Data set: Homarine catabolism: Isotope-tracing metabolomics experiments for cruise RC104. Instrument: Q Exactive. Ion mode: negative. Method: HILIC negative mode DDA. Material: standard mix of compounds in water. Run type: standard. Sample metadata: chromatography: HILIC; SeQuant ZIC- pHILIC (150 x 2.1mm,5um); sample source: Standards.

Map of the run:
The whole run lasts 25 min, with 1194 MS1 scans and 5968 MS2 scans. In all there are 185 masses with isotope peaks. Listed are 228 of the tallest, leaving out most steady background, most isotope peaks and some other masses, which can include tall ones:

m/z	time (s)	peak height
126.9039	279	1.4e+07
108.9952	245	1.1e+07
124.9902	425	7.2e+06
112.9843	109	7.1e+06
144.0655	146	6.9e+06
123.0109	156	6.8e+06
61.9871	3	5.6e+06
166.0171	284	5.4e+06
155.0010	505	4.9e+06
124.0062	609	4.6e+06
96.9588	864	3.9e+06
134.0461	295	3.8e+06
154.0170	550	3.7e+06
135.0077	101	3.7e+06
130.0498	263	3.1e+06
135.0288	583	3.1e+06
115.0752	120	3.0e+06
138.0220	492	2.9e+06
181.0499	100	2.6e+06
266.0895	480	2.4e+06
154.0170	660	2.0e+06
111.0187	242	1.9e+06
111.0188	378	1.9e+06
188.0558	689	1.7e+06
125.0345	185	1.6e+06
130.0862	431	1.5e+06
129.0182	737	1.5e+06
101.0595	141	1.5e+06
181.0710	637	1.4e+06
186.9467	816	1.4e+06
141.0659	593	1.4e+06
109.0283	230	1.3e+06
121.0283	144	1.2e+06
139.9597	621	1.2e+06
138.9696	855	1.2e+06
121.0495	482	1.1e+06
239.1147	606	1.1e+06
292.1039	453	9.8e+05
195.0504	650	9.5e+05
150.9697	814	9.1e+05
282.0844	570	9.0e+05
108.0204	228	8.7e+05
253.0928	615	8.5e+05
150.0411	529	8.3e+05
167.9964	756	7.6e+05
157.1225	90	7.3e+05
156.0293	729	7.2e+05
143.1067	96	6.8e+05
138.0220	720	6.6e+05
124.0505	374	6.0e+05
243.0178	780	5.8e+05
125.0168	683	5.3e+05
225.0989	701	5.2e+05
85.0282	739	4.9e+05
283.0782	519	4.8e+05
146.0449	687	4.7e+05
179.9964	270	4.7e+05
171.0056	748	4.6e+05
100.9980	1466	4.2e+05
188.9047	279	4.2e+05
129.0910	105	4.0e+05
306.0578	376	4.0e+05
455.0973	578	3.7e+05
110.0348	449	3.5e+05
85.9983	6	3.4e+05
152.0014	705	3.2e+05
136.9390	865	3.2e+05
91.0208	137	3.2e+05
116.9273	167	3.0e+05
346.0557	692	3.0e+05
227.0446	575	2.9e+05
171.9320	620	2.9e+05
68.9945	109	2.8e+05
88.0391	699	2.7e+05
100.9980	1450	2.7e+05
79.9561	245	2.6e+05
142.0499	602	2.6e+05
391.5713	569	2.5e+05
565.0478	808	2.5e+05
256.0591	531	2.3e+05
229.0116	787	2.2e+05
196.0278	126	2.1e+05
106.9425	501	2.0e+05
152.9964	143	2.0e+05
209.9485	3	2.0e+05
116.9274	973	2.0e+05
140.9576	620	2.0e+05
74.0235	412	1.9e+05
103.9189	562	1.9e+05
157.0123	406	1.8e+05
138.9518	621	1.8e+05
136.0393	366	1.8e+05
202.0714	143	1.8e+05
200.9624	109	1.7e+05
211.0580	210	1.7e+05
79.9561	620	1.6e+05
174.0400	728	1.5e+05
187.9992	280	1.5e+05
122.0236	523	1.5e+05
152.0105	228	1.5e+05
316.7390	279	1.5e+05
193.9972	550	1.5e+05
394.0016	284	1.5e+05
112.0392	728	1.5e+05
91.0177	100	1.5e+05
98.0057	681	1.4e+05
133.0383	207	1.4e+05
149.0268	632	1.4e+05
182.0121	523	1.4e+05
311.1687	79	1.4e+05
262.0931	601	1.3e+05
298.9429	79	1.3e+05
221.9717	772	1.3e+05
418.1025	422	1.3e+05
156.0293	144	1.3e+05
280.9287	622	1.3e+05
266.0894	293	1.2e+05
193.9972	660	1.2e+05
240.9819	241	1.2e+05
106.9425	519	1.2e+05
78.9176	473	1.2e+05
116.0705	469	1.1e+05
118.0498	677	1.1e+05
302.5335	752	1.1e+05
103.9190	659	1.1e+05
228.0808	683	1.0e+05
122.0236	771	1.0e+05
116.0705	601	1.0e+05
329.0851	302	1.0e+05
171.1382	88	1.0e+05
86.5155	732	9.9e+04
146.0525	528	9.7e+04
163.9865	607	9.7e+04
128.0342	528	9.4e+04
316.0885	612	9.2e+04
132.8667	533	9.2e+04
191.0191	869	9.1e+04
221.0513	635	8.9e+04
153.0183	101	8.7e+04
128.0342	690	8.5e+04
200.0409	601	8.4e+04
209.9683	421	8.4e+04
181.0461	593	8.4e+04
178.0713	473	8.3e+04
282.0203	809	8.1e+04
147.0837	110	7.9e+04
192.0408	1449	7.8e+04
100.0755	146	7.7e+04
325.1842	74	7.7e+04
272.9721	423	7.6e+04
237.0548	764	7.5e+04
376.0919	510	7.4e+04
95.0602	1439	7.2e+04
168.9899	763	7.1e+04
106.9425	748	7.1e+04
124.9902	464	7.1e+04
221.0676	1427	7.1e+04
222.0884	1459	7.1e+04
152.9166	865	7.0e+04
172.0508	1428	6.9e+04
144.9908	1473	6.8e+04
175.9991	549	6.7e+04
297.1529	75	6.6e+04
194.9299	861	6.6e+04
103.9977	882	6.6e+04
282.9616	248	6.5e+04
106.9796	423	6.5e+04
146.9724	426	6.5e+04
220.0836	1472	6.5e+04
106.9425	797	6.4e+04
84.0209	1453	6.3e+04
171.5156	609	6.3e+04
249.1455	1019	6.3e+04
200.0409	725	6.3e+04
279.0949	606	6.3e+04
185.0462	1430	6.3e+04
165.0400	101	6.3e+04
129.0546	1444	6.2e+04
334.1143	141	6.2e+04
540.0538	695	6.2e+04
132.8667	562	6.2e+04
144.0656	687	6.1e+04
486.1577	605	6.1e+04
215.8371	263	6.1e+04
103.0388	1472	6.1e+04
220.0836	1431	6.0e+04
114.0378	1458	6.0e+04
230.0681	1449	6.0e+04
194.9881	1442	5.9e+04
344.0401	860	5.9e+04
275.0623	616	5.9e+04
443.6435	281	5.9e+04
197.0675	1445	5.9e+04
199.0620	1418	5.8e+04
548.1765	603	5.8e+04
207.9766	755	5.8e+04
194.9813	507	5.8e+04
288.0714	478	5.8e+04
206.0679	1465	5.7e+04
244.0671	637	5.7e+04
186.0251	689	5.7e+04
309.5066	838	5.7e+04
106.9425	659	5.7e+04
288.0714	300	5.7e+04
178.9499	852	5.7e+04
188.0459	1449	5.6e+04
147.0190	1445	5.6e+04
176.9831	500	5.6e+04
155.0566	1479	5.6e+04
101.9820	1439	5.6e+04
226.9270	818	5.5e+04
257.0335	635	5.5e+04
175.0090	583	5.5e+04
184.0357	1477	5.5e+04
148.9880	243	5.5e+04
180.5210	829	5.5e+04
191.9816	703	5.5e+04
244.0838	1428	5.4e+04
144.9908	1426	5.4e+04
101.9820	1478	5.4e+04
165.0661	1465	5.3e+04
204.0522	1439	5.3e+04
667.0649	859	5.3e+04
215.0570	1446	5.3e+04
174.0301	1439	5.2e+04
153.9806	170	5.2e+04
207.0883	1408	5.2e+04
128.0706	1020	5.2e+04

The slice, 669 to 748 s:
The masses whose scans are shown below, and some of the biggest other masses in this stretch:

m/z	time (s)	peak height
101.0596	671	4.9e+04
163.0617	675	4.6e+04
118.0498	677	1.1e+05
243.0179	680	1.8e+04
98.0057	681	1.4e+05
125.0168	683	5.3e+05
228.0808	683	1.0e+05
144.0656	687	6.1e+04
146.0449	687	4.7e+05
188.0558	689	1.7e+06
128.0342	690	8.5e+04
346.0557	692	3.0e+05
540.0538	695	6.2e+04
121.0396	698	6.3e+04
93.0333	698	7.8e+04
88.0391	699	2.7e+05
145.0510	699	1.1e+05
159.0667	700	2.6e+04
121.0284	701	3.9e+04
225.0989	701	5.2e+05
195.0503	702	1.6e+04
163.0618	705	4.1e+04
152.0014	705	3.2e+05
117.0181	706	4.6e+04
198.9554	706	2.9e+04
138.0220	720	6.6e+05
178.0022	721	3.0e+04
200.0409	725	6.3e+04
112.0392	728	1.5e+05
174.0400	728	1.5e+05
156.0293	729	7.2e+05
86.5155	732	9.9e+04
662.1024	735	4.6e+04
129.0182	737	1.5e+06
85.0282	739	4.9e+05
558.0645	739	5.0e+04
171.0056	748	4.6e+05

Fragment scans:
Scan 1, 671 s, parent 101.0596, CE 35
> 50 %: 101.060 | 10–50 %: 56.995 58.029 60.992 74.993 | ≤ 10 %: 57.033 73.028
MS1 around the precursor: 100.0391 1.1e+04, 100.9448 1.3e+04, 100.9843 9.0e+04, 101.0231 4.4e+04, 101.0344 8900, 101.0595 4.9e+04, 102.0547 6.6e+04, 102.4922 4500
Small ions: 73.028 C3H5O2-, 58.029 C2H4NO-, 57.033 C3H5O-. No formula scored well. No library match. The spectrum may be mixed.

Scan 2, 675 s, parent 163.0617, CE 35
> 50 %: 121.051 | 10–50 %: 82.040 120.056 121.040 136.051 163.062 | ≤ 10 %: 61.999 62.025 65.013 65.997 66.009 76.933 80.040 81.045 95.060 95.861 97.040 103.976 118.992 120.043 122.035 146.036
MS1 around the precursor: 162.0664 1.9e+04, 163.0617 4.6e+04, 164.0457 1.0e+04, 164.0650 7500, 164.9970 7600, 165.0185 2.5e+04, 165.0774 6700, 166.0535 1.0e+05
Mass differences fit C2H2O to 121.051, HNCO to 120.056. Small ions: 122.035 C5H4N3O-, 121.051 C5H5N4-, 120.056 C6H6N3-, 95.060 C5H7N2-, 82.040 C3H4N3-, 81.045 C4H5N2-. No formula scored well. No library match.

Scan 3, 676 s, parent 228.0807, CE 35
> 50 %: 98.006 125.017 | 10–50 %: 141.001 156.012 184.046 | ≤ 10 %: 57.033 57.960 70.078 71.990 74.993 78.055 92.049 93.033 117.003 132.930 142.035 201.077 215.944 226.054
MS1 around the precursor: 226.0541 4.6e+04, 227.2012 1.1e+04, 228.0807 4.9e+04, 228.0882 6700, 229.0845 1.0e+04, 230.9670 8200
Tentatively Ergothioneine, C[N+](C)(C)C(Cc1cnc([S-])[nH]1)C(=O)O (C9H15N3O2S, [M-H]-). (p = 0.69).
Chance of each structure for C9H15N3O2S [M-H]-: Ergothioneine, C[N+](C)(C)C(Cc1cnc([S-])[nH]1)C(=O)O 69%; not listed 31%
Assigned peaks: 156.012 C6H6NO2S-; 141.001 C6H5O2S-; 125.017 C5H5N2S-; 98.006 C4H4NS-; 93.033 C6H5O-; 92.049 C6H6N-; 78.055 C2H8NO2-; 57.033 C3H5O-

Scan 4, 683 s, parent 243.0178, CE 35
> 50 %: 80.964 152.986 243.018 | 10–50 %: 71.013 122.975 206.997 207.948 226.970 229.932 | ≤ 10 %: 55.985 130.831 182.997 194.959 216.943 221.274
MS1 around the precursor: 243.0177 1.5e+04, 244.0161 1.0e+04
Mass differences fit C6H10O5 to 80.964. Small ions: 71.013 C3H3O2-. No formula scored well. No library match.

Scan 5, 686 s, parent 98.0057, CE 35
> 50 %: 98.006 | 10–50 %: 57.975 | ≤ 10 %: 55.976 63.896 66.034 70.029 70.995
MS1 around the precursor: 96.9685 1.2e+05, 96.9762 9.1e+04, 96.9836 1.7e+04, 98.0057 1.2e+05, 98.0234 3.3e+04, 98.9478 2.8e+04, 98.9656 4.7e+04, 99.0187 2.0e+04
Appears at about the same time as scan 3, which has this ion among its fragments, so it may be a piece formed before the scan. Going by this scan only: Small ions: 66.034 C4H4N-. No formula scored well. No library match.

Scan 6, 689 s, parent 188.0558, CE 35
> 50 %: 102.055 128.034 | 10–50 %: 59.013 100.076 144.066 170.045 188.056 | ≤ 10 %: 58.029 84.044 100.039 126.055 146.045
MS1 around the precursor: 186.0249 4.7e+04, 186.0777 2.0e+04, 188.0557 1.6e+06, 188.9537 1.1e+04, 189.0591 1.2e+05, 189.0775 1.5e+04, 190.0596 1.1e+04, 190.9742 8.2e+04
Level 2: N-acetyl-dl-glutamic acid | C7H11NO5 | [M-H]- | CC(O)=NC(CCC(=O)O)C(=O)O.
Assigned peaks: 188.056 C7H10NO5- (precursor); 146.045 C5H8NO4-; 144.066 C6H10NO3-; 128.034 C5H6NO3- (*CC(N=C(C)O)C(=O)O); 126.055 C6H8NO2-; 102.055 C4H8NO2-; 100.076 C5H10NO-; 100.039 C4H6NO2-; 84.044 C4H6NO-; 59.013 C2H3O2- acetate or sugar cross-ring ion; 58.029 C2H4NO-

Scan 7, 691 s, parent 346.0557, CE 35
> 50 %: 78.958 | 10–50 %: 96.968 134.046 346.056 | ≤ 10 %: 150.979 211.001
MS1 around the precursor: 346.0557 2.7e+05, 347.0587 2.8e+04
adenosine 5'-monophosphate, C10H14N5O7P, [M-H]-, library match (level 2). SMILES C(OP(=O)(O)O)C1OC(n2cnc3c(N)ncnc32)C(O)C1O Ambiguous: 3'-AMP (Nc1ncnc2c1ncn2C1OC(CO)C(OP(=O)(O)O)C1O) fits too.
Assigned peaks: 346.056 C10H13N5O7P- (precursor); 211.001 C6H4N4O3P-; 134.046 C5H4N5-; 96.968 H2O4P-; 78.958 O3P-

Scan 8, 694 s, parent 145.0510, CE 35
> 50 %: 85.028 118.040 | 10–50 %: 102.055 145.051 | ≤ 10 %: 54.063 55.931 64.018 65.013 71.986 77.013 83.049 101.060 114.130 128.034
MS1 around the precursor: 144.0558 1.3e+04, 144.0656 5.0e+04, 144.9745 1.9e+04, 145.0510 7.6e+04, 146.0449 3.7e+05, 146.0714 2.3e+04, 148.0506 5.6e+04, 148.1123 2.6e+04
Tentative composition C6H9O4-. This scan alone may not settle the call.

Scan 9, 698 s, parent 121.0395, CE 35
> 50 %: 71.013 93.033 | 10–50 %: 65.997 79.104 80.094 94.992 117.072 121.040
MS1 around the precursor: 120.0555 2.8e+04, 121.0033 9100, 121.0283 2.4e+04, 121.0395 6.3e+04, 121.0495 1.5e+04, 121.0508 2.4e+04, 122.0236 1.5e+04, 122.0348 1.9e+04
C6H5N2O-; most likely C6H6N2O as [M-H]-. No structure assigned. The spectrum may be mixed.

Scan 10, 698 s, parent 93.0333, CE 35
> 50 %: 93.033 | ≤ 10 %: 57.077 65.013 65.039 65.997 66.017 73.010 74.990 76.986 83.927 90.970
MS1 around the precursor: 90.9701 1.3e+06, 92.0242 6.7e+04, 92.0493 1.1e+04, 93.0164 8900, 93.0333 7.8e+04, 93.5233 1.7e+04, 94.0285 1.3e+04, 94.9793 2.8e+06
Mass differences fit CO to 65.039. Small ions: 65.039 C5H5-. No formula scored well. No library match.

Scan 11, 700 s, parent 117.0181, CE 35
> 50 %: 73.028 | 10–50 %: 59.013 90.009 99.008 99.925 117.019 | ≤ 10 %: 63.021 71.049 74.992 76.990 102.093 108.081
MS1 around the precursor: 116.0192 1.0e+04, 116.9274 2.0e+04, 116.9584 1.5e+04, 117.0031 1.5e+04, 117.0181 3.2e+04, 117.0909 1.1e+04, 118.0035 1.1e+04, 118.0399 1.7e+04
C4H5O4-; most likely C4H6O4 as [M-H]-. No structure assigned. (p = 0.89) The spectrum may be mixed.
Chance of each structure for C4H6O4 [M-H]-: Succinic acid, O=C(O)CCC(=O)O 12%; 2-(2-hydroxyoxiran-2-yl)acetic acid, O=C(O)CC1(O)CO1 6%; Erythronolactone, O=C1OCC(O)C1O 6%; 3-Methoxy-3-oxopropanoic acid, COC(=O)CC(=O)O 4%; not listed 72%
Assigned peaks: 117.019 C4H5O4- (precursor); 99.008 C4H3O3-; 73.028 C3H5O2-; 59.013 C2H3O2-

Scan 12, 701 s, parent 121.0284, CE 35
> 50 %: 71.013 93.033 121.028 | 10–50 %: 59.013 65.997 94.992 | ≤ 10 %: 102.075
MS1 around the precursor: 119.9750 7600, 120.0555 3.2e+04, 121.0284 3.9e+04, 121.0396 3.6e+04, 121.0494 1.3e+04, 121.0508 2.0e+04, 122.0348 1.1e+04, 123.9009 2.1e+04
C7H5O2-; most likely C7H6O2 as [M-H]-. No structure assigned. (p = 0.86) The spectrum may be mixed.
Chance of each structure for C7H6O2 [M-H]-: 3-Hydroxybenzaldehyde, O=Cc1cccc(O)c1 13%; 2-Hydroxybenzaldehyde, O=Cc1ccccc1O 4%; not listed 83%
Assigned peaks: 121.028 C7H5O2- (precursor); 93.033 C6H5O-; 71.013 C3H3O2-

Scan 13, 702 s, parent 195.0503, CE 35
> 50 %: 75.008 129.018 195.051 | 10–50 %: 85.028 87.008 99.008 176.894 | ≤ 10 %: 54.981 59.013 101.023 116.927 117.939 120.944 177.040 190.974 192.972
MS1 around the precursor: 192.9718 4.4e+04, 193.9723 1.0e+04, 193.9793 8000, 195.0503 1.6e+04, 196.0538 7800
[M-H]- of C6H12O7. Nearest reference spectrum Gluconic acid, O=C(O)C(O)C(O)C(O)C(O)CO; the fit is partial, so an isomer is as likely. A positional isomer or stereoisomer could give the same spectrum.
Assigned peaks: 195.051 C6H11O7- (precursor); 129.018 C5H5O4-; 99.008 C4H3O3-; 87.008 C3H3O3-; 85.028 C4H5O2-; 75.008 C2H3O3-; 59.013 C2H3O2-

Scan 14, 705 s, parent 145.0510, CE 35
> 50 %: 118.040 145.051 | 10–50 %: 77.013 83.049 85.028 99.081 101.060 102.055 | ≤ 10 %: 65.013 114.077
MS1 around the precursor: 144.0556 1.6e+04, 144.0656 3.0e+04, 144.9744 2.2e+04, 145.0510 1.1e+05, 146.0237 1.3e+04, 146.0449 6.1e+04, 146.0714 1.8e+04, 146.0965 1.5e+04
Mass differences fit CO2 to 101.060, C2H4O2 to 85.028. Small ions: 118.040 C6H4N3-, 101.060 C5H9O2-, 85.028 C4H5O2-, 83.049 C5H7O-. No formula scored well. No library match.

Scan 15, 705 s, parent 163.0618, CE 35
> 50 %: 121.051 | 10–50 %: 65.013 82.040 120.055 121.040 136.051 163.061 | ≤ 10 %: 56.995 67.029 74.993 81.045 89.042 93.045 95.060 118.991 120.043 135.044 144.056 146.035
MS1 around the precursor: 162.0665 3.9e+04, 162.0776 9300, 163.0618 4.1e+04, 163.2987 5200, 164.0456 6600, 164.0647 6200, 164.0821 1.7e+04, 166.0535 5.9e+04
Mass differences fit HCN to 136.051, C2H2O to 121.051, HNCO to 120.055. Small ions: 121.051 C5H5N4-, 120.055 C6H6N3-, 95.060 C5H7N2-, 82.040 C3H4N3-, 81.045 C4H5N2-, 67.029 C3H3N2-. No formula scored well. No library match.

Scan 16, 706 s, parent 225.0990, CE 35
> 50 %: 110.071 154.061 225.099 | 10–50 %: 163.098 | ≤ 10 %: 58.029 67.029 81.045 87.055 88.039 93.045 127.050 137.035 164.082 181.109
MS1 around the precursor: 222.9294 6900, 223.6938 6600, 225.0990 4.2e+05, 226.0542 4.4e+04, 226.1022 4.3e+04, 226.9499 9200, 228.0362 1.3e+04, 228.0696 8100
C9H14N4O3, seen as [M-H]-. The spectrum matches Carnosine, NCCC(O)=NC(Cc1cnc[nH]1)C(=O)O (MSI level 2).
Assigned peaks: 225.099 C9H13N4O3- (precursor); 164.082 C8H10N3O-; 163.098 C8H11N4-; 154.061 C6H8N3O2-; 137.035 C6H5N2O2- (*C(Cc1cnc[nH]1)C(=O)O); 127.050 C5H7N2O2-; 110.071 C5H8N3-; 93.045 C5H5N2-; 88.039 C3H6NO2-; 87.055 C3H7N2O-; 81.045 C4H5N2- (*Cc1cnc[nH]1); 67.029 C3H3N2-; 58.029 C2H4NO-

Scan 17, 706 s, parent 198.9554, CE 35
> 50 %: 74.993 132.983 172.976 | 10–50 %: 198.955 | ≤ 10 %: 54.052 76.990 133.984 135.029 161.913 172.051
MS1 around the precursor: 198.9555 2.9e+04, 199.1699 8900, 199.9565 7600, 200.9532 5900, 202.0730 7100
Likely inorganic or metal-containing ion. (p = 0.80)

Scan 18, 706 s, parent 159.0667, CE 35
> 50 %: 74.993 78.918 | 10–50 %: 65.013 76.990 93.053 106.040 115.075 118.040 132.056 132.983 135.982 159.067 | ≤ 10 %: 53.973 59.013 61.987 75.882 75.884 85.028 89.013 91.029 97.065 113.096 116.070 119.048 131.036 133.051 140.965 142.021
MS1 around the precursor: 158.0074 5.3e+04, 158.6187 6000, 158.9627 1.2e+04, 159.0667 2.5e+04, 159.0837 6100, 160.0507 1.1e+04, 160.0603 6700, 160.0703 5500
Mass differences fit CO2 to 115.075. Small ions: 118.040 C6H4N3-, 115.075 C6H11O2-, 106.040 C5H4N3-, 97.065 C6H9O-, 91.029 C5H3N2-, 85.028 C4H5O2-. No formula scored well. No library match.

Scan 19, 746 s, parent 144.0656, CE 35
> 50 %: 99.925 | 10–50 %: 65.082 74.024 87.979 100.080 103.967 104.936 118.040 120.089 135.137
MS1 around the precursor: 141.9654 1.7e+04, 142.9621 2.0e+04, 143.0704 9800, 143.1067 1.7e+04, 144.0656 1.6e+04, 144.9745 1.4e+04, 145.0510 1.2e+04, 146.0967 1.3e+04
This mass peaks at the same time as that of scan 6, whose fragments include this mass, so it may be a piece broken off in the ion source. Without that clue: Small ions: 74.024 C2H4NO2-. Often a marker: 74.024 (glycinate); isomers are possible. No formula scored well. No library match.

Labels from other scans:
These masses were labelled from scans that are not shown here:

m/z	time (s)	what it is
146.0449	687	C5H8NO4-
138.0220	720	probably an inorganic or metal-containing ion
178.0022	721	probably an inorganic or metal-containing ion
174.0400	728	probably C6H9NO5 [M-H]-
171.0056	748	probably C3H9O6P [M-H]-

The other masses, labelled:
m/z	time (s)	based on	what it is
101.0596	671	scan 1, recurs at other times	no label (perhaps background, or a peak's tail)
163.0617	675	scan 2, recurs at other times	no label (perhaps background, or a peak's tail)
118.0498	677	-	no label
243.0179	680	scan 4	no label
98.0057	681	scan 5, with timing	probably an in-source fragment of the molecule that gives 228.0808 (tentatively Ergothioneine)
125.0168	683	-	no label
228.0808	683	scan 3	tentatively Ergothioneine, C9H15N3O2S [M-H]-
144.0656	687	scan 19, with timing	probably an in-source fragment of the molecule that gives 188.0558 (putatively N-acetyl-dl-glutamic acid)
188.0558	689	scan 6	putatively N-acetyl-dl-glutamic acid, C7H11NO5 [M-H]-
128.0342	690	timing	probably an in-source fragment of the molecule that gives 188.0558 (putatively N-acetyl-dl-glutamic acid)
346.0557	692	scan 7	putatively adenosine 5'-monophosphate or an isomer, C10H14N5O7P [M-H]-
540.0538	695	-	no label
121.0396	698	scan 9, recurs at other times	probably C6H6N2O [M-H]- (the spectrum may be mixed) (perhaps background, or a peak's tail)
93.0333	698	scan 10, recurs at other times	no label (perhaps background, or a peak's tail)
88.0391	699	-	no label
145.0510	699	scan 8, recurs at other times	tentatively C6H9O4- (perhaps background, or a peak's tail)
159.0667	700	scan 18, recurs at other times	no label (perhaps background, or a peak's tail)
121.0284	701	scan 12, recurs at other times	probably C7H6O2 [M-H]- (the spectrum may be mixed) (perhaps background, or a peak's tail)
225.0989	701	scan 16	putatively Carnosine, C9H14N4O3 [M-H]-
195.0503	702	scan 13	tentatively Gluconic acid or an isomer, C6H12O7 [M-H]-
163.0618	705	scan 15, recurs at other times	no label (perhaps background, or a peak's tail)
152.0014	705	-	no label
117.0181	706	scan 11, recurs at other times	probably C4H6O4 [M-H]- (the spectrum may be mixed) (perhaps background, or a peak's tail)
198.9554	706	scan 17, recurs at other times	probably an inorganic or metal-containing ion (perhaps background, or a peak's tail)
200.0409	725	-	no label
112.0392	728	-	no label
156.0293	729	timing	probably [M-H-H2O]- of the molecule that gives 174.0400 (C6H9NO5)
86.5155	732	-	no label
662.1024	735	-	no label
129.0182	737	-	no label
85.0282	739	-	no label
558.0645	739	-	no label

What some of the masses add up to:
- At 683 s, 2 masses probably come from one molecule, tentatively Ergothioneine (C9H15N3O2S): 228.0808 [M-H]- and 98.0057 fragment.
- At 689 s, 3 masses probably come from one molecule, putatively N-acetyl-dl-glutamic acid (C7H11NO5): 188.0558 [M-H]-, 128.0342 fragment and 144.0656 fragment.
- At 728 s, 2 masses probably come from one molecule, C6H9NO5: 174.0400 [M-H]- and 156.0293 [M-H-H2O]-.